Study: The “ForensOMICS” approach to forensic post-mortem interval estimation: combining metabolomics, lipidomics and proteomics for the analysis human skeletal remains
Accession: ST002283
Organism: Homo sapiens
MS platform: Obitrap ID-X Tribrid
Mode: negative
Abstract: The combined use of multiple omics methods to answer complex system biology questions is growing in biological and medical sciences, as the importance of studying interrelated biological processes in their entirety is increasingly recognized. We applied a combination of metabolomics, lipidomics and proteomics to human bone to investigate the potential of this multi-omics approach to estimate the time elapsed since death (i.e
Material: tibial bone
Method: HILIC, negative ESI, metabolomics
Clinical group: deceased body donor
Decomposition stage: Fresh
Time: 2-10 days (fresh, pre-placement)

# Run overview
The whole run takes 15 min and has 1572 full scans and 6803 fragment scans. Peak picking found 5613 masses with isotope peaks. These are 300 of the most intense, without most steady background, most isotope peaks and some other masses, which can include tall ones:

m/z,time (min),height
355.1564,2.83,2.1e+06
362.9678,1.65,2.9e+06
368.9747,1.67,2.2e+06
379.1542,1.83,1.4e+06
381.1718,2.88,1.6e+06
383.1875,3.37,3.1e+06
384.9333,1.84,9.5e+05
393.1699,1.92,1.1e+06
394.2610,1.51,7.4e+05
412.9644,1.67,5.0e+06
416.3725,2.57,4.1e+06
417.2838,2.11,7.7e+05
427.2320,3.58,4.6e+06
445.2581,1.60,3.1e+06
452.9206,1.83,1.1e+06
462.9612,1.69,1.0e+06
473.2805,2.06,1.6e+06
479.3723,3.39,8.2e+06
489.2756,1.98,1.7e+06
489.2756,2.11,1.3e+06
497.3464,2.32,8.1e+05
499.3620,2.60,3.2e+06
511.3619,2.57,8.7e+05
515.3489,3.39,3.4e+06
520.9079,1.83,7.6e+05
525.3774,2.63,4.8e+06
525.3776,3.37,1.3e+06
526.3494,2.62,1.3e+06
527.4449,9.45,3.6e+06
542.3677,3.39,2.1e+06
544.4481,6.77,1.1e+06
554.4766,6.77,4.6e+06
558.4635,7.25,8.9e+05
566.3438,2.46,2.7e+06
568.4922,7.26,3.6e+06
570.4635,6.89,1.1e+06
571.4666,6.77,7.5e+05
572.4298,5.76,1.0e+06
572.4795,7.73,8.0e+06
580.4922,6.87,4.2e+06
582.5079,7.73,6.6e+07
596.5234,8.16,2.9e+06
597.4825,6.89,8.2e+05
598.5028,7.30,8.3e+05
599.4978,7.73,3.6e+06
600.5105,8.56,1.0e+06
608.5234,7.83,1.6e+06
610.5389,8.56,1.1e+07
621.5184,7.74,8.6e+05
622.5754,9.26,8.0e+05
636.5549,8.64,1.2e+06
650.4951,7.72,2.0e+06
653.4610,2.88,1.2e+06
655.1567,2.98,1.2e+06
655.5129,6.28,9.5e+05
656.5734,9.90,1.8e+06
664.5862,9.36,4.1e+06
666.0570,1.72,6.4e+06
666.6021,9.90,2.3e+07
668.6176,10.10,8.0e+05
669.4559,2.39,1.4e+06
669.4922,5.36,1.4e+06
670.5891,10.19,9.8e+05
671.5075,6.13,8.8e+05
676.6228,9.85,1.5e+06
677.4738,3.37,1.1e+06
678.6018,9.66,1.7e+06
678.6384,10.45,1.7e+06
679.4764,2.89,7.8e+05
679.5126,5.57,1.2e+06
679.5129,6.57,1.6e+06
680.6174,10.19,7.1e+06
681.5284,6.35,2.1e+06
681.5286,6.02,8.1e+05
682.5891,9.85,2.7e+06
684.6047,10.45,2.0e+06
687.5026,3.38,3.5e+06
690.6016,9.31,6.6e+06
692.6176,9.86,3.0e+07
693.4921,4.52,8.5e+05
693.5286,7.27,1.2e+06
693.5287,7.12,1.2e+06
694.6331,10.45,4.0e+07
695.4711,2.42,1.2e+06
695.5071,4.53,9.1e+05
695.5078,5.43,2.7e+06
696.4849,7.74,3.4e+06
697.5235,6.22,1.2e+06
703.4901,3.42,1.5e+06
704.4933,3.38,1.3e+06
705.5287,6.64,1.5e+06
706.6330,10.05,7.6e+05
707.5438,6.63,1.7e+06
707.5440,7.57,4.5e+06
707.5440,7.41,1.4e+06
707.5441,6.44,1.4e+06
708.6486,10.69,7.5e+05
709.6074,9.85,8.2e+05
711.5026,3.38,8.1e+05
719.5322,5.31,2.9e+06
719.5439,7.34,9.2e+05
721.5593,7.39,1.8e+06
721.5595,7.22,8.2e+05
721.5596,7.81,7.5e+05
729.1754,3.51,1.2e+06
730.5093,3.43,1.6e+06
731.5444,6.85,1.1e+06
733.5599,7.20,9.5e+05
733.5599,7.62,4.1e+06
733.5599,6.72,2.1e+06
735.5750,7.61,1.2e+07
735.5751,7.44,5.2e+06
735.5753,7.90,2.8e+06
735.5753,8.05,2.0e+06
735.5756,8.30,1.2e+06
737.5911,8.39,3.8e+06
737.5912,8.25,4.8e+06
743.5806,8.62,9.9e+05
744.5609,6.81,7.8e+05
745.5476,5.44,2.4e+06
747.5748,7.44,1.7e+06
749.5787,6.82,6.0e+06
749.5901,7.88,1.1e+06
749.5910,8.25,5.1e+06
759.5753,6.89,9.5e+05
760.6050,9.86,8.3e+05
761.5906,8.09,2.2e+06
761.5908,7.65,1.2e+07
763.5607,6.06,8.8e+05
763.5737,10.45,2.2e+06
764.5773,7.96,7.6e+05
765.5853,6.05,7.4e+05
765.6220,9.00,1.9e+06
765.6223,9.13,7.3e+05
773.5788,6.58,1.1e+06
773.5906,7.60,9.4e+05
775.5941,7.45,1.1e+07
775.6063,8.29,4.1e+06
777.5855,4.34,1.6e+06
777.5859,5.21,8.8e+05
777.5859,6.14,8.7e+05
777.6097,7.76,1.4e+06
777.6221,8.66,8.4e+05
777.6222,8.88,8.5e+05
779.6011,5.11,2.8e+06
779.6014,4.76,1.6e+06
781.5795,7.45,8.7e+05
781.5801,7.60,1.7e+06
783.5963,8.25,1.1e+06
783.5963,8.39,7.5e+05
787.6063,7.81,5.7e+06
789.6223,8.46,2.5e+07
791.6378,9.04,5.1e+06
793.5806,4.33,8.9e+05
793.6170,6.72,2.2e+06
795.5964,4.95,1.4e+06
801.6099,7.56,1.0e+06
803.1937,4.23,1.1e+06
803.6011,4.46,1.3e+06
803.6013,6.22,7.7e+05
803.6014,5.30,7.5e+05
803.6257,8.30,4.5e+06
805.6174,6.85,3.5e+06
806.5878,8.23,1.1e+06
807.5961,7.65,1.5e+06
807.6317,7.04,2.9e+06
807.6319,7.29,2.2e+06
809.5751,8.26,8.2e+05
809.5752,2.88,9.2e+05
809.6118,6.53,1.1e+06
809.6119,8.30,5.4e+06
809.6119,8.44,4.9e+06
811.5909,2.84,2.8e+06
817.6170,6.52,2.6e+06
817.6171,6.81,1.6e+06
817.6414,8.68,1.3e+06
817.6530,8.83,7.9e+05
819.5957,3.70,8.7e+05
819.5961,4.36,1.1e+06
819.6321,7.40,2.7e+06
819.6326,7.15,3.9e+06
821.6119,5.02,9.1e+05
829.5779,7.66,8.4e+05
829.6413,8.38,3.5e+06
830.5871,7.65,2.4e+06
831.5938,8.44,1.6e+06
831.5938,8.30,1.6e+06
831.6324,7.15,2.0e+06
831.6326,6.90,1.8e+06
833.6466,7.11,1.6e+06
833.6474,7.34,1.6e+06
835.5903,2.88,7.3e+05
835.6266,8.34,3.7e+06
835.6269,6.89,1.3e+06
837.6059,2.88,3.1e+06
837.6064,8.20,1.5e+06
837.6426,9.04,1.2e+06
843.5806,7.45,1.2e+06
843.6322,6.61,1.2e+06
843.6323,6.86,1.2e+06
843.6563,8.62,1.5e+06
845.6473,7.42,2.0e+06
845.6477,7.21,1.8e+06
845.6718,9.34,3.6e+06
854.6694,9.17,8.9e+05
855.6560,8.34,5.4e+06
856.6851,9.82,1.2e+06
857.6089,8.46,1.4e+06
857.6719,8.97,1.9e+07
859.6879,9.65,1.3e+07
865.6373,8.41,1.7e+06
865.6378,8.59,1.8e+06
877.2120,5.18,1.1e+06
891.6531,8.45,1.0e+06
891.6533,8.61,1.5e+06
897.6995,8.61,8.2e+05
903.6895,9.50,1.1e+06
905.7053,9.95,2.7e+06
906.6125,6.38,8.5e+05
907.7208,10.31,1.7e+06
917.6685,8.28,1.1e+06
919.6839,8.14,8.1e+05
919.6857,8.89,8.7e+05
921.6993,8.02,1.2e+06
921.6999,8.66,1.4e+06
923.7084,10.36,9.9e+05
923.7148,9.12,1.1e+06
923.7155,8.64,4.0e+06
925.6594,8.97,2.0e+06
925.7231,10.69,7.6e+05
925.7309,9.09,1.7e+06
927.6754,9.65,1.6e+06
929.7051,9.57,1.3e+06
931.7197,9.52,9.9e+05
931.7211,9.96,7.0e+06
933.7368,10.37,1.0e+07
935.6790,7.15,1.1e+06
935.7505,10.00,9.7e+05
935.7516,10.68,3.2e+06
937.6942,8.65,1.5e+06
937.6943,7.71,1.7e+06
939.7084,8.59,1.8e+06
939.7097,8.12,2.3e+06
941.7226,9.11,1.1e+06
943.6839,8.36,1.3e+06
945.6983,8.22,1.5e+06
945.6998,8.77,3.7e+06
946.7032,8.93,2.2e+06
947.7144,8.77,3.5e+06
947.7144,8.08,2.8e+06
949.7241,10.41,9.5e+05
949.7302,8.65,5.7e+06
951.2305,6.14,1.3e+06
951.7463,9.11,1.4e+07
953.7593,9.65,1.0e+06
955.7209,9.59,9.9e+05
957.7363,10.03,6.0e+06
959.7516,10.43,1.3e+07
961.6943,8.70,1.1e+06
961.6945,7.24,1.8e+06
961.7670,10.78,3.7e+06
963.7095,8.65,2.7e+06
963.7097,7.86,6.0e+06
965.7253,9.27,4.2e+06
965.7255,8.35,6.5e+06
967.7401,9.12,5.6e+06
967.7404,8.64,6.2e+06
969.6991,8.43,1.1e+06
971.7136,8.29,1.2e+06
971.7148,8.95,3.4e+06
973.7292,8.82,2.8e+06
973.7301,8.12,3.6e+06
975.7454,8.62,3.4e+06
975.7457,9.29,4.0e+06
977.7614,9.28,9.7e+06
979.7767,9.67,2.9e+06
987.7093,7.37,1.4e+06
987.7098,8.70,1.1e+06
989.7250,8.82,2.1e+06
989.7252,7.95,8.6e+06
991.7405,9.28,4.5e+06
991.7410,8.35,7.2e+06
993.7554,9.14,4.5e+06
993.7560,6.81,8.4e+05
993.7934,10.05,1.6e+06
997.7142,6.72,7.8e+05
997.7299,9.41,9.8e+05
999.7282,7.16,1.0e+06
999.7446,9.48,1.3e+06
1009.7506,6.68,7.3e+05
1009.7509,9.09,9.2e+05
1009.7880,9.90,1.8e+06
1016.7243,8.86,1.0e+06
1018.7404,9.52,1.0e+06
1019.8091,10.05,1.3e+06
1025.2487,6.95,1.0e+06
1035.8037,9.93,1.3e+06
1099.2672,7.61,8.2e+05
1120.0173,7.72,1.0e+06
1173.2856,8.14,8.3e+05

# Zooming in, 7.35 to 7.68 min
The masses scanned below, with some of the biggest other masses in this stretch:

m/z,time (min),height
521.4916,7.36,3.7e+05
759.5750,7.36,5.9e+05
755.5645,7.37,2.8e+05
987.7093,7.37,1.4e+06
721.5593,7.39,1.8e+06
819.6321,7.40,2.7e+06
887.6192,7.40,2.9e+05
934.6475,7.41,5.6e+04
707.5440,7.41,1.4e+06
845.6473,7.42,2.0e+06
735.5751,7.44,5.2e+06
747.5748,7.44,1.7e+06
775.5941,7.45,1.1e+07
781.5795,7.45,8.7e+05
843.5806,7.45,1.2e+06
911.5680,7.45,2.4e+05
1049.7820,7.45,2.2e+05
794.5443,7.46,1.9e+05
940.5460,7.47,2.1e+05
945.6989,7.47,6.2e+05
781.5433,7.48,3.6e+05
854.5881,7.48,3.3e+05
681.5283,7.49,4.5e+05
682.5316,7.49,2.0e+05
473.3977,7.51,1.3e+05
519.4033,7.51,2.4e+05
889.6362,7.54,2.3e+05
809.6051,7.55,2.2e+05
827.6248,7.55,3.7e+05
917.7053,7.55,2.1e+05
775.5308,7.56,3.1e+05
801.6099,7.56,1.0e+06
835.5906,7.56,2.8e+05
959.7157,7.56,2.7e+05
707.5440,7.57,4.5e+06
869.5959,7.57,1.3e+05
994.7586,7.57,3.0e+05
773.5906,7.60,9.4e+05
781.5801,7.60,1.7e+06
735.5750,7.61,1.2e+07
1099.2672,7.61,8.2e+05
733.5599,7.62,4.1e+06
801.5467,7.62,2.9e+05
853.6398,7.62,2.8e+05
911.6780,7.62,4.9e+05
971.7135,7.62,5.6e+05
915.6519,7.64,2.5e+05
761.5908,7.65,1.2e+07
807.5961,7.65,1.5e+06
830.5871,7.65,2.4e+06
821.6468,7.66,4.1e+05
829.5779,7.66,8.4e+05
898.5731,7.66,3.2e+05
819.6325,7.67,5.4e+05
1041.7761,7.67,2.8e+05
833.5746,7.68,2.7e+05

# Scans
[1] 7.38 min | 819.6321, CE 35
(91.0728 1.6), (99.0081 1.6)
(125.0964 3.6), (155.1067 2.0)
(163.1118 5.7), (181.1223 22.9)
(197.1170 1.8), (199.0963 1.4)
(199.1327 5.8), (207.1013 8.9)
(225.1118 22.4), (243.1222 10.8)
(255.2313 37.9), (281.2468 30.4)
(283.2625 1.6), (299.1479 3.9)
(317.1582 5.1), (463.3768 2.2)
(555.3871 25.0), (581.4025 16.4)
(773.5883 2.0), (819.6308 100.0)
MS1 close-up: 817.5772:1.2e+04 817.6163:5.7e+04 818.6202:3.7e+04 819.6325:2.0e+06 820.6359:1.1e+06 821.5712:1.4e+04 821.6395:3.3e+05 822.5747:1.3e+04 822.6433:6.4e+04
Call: Ion formula probably C49H87O9-.
Peaks:
  99.0081 C4H3O3-
  125.0964 C8H13O-
  155.1067 C9H15O2-
  163.1118 C11H15O-
  181.1223 C11H17O2-
  197.1170 C11H17O3-
  199.1327 C11H19O3-
  207.1013 C12H15O3-
  225.1118 C12H17O4-
  243.1222 C12H19O5-
  255.2313 C16H31O2-
  281.2468 C18H33O2-
  283.2625 C18H35O2-
  299.1479 C15H23O6-
  317.1582 C15H25O7-
  463.3768 C29H51O4-
  555.3871 C31H55O8-
  581.4025 C33H57O8-
  773.5883 C47H81O8- (C2H6O lost)
  819.6308 C49H87O9- precursor

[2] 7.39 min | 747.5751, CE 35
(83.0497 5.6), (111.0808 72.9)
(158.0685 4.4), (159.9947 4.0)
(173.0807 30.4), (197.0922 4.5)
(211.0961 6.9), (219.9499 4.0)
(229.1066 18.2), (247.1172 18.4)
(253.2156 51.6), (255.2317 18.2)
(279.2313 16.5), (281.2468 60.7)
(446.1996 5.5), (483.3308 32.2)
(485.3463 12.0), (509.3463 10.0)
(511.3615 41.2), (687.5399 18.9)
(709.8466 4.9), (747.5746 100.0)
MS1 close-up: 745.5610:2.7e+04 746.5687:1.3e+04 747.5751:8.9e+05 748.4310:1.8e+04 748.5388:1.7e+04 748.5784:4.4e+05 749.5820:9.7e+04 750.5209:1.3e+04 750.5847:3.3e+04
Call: C45H79O8-; most likely C45H80O8 as [M-H]-. No structure assigned. Class: Glycerolipids.
Peaks:
  83.0497 C5H7O-
  111.0808 C7H11O-
  173.0807 C8H13O4-
  211.0961 C11H15O4-
  229.1066 C11H17O5-
  247.1172 C11H19O6-
  253.2156 C16H29O2-
  255.2317 C16H31O2-
  279.2313 C18H31O2-
  281.2468 C18H33O2-
  483.3308 C27H47O7-
  485.3463 C27H49O7-
  509.3463 C29H49O7-
  511.3615 C29H51O7-
  747.5746 C45H79O8- precursor

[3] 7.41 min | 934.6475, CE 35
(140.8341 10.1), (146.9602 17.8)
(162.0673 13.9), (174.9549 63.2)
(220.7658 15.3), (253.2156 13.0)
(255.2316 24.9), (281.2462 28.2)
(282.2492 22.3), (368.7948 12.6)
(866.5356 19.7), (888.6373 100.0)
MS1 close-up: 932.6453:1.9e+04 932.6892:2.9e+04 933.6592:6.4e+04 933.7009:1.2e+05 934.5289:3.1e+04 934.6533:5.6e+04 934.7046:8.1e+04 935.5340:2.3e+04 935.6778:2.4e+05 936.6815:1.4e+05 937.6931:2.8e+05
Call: Tentatively the lipid PC 44:6 (C52H92NO8P, [M+HCOO]-). This scan alone may not settle the call. The spectrum may be mixed.
Peaks:
  253.2156 C16H29O2-
  255.2316 C16H31O2-
  281.2462 C18H33O2-
  888.6373 C52H91NO8P- (CH2O2 lost)

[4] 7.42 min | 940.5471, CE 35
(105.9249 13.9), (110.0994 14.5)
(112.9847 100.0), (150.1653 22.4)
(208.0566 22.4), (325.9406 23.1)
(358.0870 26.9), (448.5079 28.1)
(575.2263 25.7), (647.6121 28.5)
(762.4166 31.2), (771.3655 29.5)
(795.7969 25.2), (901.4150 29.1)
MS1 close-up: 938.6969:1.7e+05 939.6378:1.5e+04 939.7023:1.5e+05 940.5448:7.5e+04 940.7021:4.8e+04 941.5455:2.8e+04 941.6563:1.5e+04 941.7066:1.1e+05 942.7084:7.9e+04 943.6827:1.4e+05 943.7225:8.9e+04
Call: Ion formula probably C52H78NO14-. This scan alone may not settle the call. Some main peaks are unassigned, so the spectrum may be mixed.

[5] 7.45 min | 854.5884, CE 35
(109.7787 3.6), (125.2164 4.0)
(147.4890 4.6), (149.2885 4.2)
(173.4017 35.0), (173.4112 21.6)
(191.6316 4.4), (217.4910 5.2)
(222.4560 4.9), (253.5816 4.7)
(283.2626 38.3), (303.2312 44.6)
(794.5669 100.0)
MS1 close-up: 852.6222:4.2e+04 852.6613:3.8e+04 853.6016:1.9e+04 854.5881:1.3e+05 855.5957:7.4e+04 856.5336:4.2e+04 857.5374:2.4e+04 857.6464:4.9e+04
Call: C47H85NO10P-; most likely C46H84NO8P as [M+HCOO]-. No structure assigned. Class: Glycerophospholipids.
Peaks:
  283.2626 C18H35O2-
  303.2312 C20H31O2-
  794.5669 C45H81NO8P- (C2H4O2 lost)

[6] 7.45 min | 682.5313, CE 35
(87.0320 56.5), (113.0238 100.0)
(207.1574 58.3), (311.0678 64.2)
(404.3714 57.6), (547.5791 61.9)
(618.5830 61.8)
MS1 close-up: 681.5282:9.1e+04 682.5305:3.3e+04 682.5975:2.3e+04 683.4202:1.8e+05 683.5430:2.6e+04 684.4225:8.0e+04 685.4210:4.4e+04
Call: Reads as inorganic or metal-containing ion. This scan alone may not settle the call.

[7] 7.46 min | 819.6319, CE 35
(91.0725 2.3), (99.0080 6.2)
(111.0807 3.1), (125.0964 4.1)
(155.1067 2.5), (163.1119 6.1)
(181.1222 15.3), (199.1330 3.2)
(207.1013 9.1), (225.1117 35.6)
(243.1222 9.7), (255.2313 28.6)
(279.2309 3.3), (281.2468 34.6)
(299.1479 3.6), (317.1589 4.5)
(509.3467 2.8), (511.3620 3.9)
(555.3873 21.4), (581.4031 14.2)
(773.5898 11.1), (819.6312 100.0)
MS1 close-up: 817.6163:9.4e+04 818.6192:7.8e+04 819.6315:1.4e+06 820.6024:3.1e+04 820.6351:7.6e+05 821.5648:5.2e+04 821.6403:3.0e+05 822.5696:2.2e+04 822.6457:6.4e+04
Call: Ion formula probably C49H87O9-.
Peaks:
  99.0080 C4H3O3-
  111.0807 C7H11O-
  125.0964 C8H13O-
  155.1067 C9H15O2-
  163.1119 C11H15O-
  181.1222 C11H17O2-
  199.1330 C11H19O3-
  207.1013 C12H15O3-
  225.1117 C12H17O4-
  243.1222 C12H19O5-
  255.2313 C16H31O2-
  279.2309 C18H31O2-
  281.2468 C18H33O2-
  299.1479 C15H23O6-
  317.1589 C15H25O7-
  509.3467 C29H49O7-
  511.3620 C29H51O7-
  555.3873 C31H55O8-
  581.4031 C33H57O8-
  773.5898 C47H81O8- (C2H6O lost)
  819.6312 C49H87O9- precursor

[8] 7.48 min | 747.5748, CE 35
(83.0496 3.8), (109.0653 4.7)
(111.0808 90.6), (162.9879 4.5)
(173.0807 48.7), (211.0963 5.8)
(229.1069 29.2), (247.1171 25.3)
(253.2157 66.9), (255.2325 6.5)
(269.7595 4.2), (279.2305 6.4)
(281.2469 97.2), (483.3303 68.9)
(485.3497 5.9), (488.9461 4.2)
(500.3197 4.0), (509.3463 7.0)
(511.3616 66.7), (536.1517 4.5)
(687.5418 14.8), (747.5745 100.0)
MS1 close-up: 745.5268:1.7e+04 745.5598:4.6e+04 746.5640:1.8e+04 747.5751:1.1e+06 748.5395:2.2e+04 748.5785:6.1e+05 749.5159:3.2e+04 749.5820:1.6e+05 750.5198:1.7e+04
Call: C45H79O8-; most likely C45H80O8 as [M-H]-. No structure assigned. Class: Glycerolipids.
Peaks:
  109.0653 C7H9O-
  111.0808 C7H11O-
  162.9879 C4H3O7-
  173.0807 C8H13O4-
  211.0963 C11H15O4-
  229.1069 C11H17O5-
  247.1171 C11H19O6-
  253.2157 C16H29O2-
  255.2325 C16H31O2-
  279.2305 C18H31O2-
  281.2469 C18H33O2-
  483.3303 C27H47O7-
  485.3497 C27H49O7-
  509.3463 C29H49O7-
  511.3616 C29H51O7-
  747.5745 C45H79O8- precursor

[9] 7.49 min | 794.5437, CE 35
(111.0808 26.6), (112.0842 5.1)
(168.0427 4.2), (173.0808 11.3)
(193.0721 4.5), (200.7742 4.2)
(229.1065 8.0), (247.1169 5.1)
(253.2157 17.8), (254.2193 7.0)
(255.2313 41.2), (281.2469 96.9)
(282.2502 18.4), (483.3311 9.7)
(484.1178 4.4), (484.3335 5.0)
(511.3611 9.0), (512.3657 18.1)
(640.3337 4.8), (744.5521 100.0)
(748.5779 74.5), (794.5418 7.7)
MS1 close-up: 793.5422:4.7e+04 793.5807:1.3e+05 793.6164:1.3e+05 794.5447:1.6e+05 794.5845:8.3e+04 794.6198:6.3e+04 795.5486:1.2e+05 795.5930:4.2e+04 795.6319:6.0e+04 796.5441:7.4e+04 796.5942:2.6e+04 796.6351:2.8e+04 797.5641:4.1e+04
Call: Ion formula probably C42H82ClNO8P-.
Peaks:
  111.0808 C7H11O-
  173.0808 C8H13O4-
  229.1065 C11H17O5-
  253.2157 C16H29O2-
  255.2313 C16H31O2-
  281.2469 C18H33O2-
  484.3335 C24H52ClNO4P-
  794.5418 C42H82ClNO8P- precursor

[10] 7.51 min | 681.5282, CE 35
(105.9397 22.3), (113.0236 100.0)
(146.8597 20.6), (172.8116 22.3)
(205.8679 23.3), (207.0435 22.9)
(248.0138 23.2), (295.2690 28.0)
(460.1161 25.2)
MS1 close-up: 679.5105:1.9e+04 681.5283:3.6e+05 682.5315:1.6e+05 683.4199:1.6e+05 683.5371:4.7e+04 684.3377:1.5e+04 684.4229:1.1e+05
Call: Reads as inorganic or metal-containing ion. This scan alone may not settle the call.

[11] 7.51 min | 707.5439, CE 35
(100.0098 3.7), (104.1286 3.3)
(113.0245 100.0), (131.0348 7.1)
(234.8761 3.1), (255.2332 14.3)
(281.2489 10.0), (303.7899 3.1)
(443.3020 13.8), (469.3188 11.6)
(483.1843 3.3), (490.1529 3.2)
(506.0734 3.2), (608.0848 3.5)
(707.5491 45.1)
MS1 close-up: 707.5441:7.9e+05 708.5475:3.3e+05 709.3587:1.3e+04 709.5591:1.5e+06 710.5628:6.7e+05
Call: Ion formula probably C42H75O8-.
Peaks:
  113.0245 C5H5O3-
  131.0348 C5H7O4-
  255.2332 C16H31O2-
  281.2489 C18H33O2-
  443.3020 C24H43O7-
  469.3188 C26H45O7-
  707.5491 C42H75O8- precursor

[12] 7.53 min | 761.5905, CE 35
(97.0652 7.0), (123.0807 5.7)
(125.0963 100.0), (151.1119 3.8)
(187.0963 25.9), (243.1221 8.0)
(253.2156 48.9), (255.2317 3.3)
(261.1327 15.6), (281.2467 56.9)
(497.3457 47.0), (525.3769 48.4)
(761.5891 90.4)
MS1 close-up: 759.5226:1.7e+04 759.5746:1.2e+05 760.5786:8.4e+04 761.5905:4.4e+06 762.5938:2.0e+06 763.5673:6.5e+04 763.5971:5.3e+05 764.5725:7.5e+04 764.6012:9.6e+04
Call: Ion formula probably C46H81O8-.
Peaks:
  97.0652 C6H9O-
  123.0807 C8H11O-
  125.0963 C8H13O-
  187.0963 C9H15O4-
  243.1221 C12H19O5-
  253.2156 C16H29O2-
  261.1327 C12H21O6-
  281.2467 C18H33O2-
  497.3457 C28H49O7-
  525.3769 C30H53O7-
  761.5891 C46H81O8- precursor

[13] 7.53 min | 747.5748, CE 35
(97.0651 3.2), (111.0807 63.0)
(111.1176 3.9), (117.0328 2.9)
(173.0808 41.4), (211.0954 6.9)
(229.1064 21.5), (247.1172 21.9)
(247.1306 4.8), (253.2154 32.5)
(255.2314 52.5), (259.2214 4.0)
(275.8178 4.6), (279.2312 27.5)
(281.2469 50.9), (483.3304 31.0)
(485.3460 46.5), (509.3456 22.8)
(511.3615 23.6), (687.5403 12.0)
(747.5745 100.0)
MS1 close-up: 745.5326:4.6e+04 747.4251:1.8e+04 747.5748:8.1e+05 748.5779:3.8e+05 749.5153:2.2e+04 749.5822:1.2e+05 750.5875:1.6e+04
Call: C45H79O8-; most likely C45H80O8 as [M-H]-. No structure assigned.
Peaks:
  97.0651 C6H9O-
  111.0807 C7H11O-
  111.1176 C8H15-
  117.0328 C8H5O-
  173.0808 C8H13O4-
  211.0954 C11H15O4-
  229.1064 C11H17O5-
  247.1172 C11H19O6-
  247.1306 C15H19O3-
  253.2154 C16H29O2-
  255.2314 C16H31O2-
  279.2312 C18H31O2-
  281.2469 C18H33O2-
  483.3304 C27H47O7-
  485.3460 C27H49O7-
  509.3456 C29H49O7-
  511.3615 C29H51O7-
  747.5745 C45H79O8- precursor

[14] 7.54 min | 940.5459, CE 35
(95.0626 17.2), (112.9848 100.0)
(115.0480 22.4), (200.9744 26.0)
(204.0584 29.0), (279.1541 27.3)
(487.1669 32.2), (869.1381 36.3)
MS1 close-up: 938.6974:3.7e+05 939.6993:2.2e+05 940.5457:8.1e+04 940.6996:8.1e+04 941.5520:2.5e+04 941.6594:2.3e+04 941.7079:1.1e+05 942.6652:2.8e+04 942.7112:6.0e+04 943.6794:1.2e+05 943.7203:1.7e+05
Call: Ion formula probably C52H78NO14-. This scan alone may not settle the call. Some main peaks are unassigned, so the spectrum may be mixed. The spectrum may be mixed.

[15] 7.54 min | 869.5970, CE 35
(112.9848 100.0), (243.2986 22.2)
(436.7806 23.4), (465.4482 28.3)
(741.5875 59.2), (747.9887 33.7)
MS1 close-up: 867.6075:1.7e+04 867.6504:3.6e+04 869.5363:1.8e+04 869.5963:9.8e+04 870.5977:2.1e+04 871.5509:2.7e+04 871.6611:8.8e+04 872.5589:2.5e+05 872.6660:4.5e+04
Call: Ion formula probably C45H87N2NaO10P-. Another ion of the same compound would help confirm this.
Peaks:
  112.9848 C2H2NaO4-
  465.4482 C34H57-

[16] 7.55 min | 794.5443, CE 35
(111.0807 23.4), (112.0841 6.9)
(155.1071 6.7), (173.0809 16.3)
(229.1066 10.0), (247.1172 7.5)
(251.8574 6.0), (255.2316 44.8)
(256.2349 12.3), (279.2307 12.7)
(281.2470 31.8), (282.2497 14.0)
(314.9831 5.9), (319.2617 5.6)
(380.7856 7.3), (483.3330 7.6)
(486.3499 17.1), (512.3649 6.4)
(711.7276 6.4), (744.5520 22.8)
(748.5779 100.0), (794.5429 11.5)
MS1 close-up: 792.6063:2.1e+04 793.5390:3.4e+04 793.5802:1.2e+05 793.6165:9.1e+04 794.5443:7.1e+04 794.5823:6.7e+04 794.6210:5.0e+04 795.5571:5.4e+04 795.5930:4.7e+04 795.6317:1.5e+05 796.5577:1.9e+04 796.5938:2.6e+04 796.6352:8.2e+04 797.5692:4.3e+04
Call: Ion formula probably C42H82ClNO8P-. The spectrum may be mixed.
Peaks:
  111.0807 C7H11O-
  155.1071 C9H15O2-
  173.0809 C8H13O4-
  229.1066 C11H17O5-
  255.2316 C16H31O2-
  279.2307 C18H31O2-
  281.2470 C18H33O2-
  319.2617 C21H35O2-
  512.3649 C26H56ClNO4P-
  794.5429 C42H82ClNO8P- precursor

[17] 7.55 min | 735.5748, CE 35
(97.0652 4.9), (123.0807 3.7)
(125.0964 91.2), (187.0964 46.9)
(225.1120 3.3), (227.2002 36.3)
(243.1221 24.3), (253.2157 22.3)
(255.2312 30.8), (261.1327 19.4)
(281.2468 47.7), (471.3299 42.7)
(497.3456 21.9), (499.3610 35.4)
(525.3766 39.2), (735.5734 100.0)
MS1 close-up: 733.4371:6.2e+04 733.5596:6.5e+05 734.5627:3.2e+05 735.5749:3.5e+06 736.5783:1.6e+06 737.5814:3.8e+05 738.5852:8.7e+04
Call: C44H79O8-; most likely C44H80O8 as [M-H]-. No structure assigned. Class: Glycerolipids.
Peaks:
  97.0652 C6H9O-
  123.0807 C8H11O-
  125.0964 C8H13O-
  187.0964 C9H15O4-
  227.2002 C14H27O2-
  243.1221 C12H19O5-
  253.2157 C16H29O2-
  255.2312 C16H31O2-
  261.1327 C12H21O6-
  281.2468 C18H33O2-
  471.3299 C26H47O7-
  497.3456 C28H49O7-
  499.3610 C28H51O7-
  525.3766 C30H53O7-
  735.5734 C44H79O8- precursor

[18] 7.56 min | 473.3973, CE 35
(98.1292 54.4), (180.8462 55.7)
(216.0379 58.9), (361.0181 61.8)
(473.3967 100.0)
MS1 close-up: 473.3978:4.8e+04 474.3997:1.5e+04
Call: Ion formula probably C31H53O3-. Another ion of the same compound would help confirm this. Some main peaks are unassigned, so the spectrum may be mixed.

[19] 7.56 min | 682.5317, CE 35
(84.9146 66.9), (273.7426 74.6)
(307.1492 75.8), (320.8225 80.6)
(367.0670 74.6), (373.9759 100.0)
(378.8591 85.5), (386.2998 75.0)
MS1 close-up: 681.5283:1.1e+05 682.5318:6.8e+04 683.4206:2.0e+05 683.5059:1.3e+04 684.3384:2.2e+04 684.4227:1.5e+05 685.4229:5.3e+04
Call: Reads as inorganic or metal-containing ion.

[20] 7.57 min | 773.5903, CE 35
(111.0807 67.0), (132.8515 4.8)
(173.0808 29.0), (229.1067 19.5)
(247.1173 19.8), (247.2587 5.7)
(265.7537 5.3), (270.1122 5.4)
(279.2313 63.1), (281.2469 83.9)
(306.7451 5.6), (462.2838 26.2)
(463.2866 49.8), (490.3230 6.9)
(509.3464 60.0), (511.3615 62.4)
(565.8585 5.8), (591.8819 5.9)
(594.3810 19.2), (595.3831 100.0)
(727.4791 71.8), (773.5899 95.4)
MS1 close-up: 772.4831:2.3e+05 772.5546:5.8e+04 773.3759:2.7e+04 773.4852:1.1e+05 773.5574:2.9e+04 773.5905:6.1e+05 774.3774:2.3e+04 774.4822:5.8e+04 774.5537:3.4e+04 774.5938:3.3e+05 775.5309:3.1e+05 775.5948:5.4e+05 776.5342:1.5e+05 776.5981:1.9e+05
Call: Ion formula C47H81O8-; adduct and structure open. Class: Glycerolipids.
Peaks:
  111.0807 C7H11O-
  173.0808 C8H13O4-
  229.1067 C11H17O5-
  247.1173 C11H19O6-
  279.2313 C18H31O2-
  281.2469 C18H33O2-
  509.3464 C29H49O7-
  511.3615 C29H51O7-
  773.5899 C47H81O8- precursor

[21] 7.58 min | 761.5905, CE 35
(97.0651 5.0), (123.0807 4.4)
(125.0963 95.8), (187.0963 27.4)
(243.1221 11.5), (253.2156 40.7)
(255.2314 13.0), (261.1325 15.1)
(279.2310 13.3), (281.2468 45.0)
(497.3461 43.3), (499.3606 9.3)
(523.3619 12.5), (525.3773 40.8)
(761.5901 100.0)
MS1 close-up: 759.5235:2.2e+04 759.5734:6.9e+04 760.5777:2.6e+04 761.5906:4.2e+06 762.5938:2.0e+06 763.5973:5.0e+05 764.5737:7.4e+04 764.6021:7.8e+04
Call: Ion formula probably C46H81O8-.
Peaks:
  97.0651 C6H9O-
  123.0807 C8H11O-
  125.0963 C8H13O-
  187.0963 C9H15O4-
  243.1221 C12H19O5-
  253.2156 C16H29O2-
  255.2314 C16H31O2-
  261.1325 C12H21O6-
  279.2310 C18H31O2-
  281.2468 C18H33O2-
  497.3461 C28H49O7-
  499.3606 C28H51O7-
  523.3619 C30H51O7-
  525.3773 C30H53O7-
  761.5901 C46H81O8- precursor

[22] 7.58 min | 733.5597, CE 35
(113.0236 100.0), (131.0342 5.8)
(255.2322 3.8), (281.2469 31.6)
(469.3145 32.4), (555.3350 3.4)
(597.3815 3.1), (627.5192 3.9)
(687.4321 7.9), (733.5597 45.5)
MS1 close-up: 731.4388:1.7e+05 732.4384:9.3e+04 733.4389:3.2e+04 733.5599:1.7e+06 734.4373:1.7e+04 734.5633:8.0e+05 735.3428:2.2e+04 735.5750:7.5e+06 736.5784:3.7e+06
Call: C44H77O8-; most likely C44H78O8 as [M-H]-. No structure assigned. Class: Glycerolipids.
Peaks:
  113.0236 C5H5O3-
  131.0342 C5H7O4-
  281.2469 C18H33O2-
  469.3145 C26H45O7-
  733.5597 C44H77O8- precursor

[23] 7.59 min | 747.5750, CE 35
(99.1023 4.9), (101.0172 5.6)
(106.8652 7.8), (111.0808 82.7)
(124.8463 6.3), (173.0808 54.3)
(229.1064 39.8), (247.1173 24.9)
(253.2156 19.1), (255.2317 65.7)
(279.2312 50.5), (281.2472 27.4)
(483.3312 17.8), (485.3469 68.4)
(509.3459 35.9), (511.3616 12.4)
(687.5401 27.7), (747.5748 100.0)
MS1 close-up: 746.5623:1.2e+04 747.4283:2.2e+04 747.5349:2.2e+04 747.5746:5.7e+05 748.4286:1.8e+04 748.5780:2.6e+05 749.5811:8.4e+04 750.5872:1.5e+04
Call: C45H79O8-; most likely C45H80O8 as [M-H]-. No structure assigned.
Peaks:
  111.0808 C7H11O-
  173.0808 C8H13O4-
  229.1064 C11H17O5-
  247.1173 C11H19O6-
  253.2156 C16H29O2-
  255.2317 C16H31O2-
  279.2312 C18H31O2-
  281.2472 C18H33O2-
  483.3312 C27H47O7-
  485.3469 C27H49O7-
  509.3459 C29H49O7-
  511.3616 C29H51O7-
  747.5748 C45H79O8- precursor

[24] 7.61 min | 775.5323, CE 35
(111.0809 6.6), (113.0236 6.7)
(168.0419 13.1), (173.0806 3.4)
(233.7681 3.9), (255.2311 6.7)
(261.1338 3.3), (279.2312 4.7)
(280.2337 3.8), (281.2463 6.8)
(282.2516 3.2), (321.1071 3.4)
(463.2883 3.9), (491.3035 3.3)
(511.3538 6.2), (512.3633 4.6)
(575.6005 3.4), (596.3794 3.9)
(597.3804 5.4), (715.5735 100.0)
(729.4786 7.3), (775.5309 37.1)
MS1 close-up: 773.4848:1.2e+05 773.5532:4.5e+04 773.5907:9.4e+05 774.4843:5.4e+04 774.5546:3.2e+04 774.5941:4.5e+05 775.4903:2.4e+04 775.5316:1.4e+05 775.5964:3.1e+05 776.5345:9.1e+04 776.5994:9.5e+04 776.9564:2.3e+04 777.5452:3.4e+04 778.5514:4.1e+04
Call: Ion formula C43H76NaO10-; adduct and structure open. Another ion of the same compound would help confirm this. Some main peaks are unassigned, so the spectrum may be mixed. The spectrum may be mixed.

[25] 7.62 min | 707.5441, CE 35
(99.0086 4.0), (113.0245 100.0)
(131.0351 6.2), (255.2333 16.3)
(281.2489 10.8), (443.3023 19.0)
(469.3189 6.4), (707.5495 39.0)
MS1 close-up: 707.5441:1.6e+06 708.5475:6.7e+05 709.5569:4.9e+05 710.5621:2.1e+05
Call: Ion formula probably C42H75O8-.
Peaks:
  99.0086 C4H3O3-
  113.0245 C5H5O3-
  131.0351 C5H7O4-
  255.2333 C16H31O2-
  281.2489 C18H33O2-
  443.3023 C24H43O7-
  469.3189 C26H45O7-
  707.5495 C42H75O8- precursor

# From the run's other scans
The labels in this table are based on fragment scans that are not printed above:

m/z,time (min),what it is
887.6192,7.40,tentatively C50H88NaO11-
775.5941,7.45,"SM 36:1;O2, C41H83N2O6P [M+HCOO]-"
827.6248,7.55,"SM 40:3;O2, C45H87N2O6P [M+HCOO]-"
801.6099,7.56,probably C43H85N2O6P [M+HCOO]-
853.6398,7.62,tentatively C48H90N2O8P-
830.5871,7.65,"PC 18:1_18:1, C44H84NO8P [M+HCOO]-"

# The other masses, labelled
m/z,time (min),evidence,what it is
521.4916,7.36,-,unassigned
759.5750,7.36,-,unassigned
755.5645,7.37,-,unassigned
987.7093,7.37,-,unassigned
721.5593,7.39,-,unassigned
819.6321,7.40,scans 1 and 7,tentatively C49H87O9-
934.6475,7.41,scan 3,"tentatively PC 44:6, C52H92NO8P [M+HCOO]- (the spectrum may be mixed)"
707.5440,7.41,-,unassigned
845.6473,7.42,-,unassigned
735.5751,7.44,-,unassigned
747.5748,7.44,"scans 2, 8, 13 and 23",probably C45H80O8 [M-H]-
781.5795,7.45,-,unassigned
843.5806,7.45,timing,probably [M+HCOO+HCOONa]- of the molecule that gives 775.5941 (SM 36:1;O2)
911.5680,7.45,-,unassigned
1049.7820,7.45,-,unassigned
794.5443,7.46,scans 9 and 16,tentatively C42H82ClNO8P-
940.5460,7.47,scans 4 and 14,tentatively C52H78NO14- (the spectrum may be mixed)
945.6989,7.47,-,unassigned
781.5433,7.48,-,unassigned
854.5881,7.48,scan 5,probably C46H84NO8P [M+HCOO]-
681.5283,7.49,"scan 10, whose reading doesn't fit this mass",unassigned
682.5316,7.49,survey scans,probably an isotope peak of 681.5283
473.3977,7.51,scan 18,tentatively C31H53O3- (the spectrum may be mixed)
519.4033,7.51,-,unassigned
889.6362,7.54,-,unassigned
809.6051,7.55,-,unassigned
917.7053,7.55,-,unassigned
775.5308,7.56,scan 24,probably C43H76NaO10- (the spectrum may be mixed)
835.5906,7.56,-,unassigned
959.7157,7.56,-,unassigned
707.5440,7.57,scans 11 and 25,tentatively C42H75O8-
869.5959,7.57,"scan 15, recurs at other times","tentatively C45H87N2NaO10P- (perhaps background, or a peak's tail)"
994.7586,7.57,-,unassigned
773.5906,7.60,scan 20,C47H81O8-
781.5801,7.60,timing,probably [M+HCOO]- of the molecule that gives 735.5750 (C44H80O8)
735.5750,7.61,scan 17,probably C44H80O8 [M-H]-
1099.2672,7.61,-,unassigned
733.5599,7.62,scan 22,probably C44H78O8 [M-H]-
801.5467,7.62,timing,probably [M-H+HCOONa]- of the molecule that gives 733.5599 (C44H78O8)
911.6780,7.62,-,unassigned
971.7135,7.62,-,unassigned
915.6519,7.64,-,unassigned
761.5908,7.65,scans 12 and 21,"tentatively C46H81O8-, which with 807.5961 and 829.5779 fits [M-H]- of C46H82O8"
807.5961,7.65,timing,probably [M+HCOO]- of the molecule that gives 761.5908 (tentatively C46H82O8)
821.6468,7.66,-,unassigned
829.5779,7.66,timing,probably [M-H+HCOONa]- of the molecule that gives 761.5908 (tentatively C46H82O8)
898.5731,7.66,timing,probably [M+HCOO+HCOONa]- of the molecule that gives 830.5871 (PC 18:1_18:1)
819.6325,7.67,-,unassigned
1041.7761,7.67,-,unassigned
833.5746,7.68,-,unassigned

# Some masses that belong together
- At 7.45 min, 2 masses probably come from one molecule, SM 36:1;O2 (C41H83N2O6P): 775.5941 [M+HCOO]- and 843.5806 [M+HCOO+HCOONa]-.
- At 7.61 min, 2 masses probably come from one molecule, C44H80O8: 735.5750 [M-H]- and 781.5801 [M+HCOO]-.
- At 7.62 min, 2 masses probably come from one molecule, C44H78O8: 733.5599 [M-H]- and 801.5467 [M-H+HCOONa]-.
- At 7.65 min, 2 masses probably come from one molecule, PC 18:1_18:1 (C44H84NO8P): 830.5871 [M+HCOO]- and 898.5731 [M+HCOO+HCOONa]-.
- At 7.65 min, 3 masses probably come from one molecule, C46H82O8: 761.5908 [M-H]-, 807.5961 [M+HCOO]- and 829.5779 [M-H+HCOONa]-.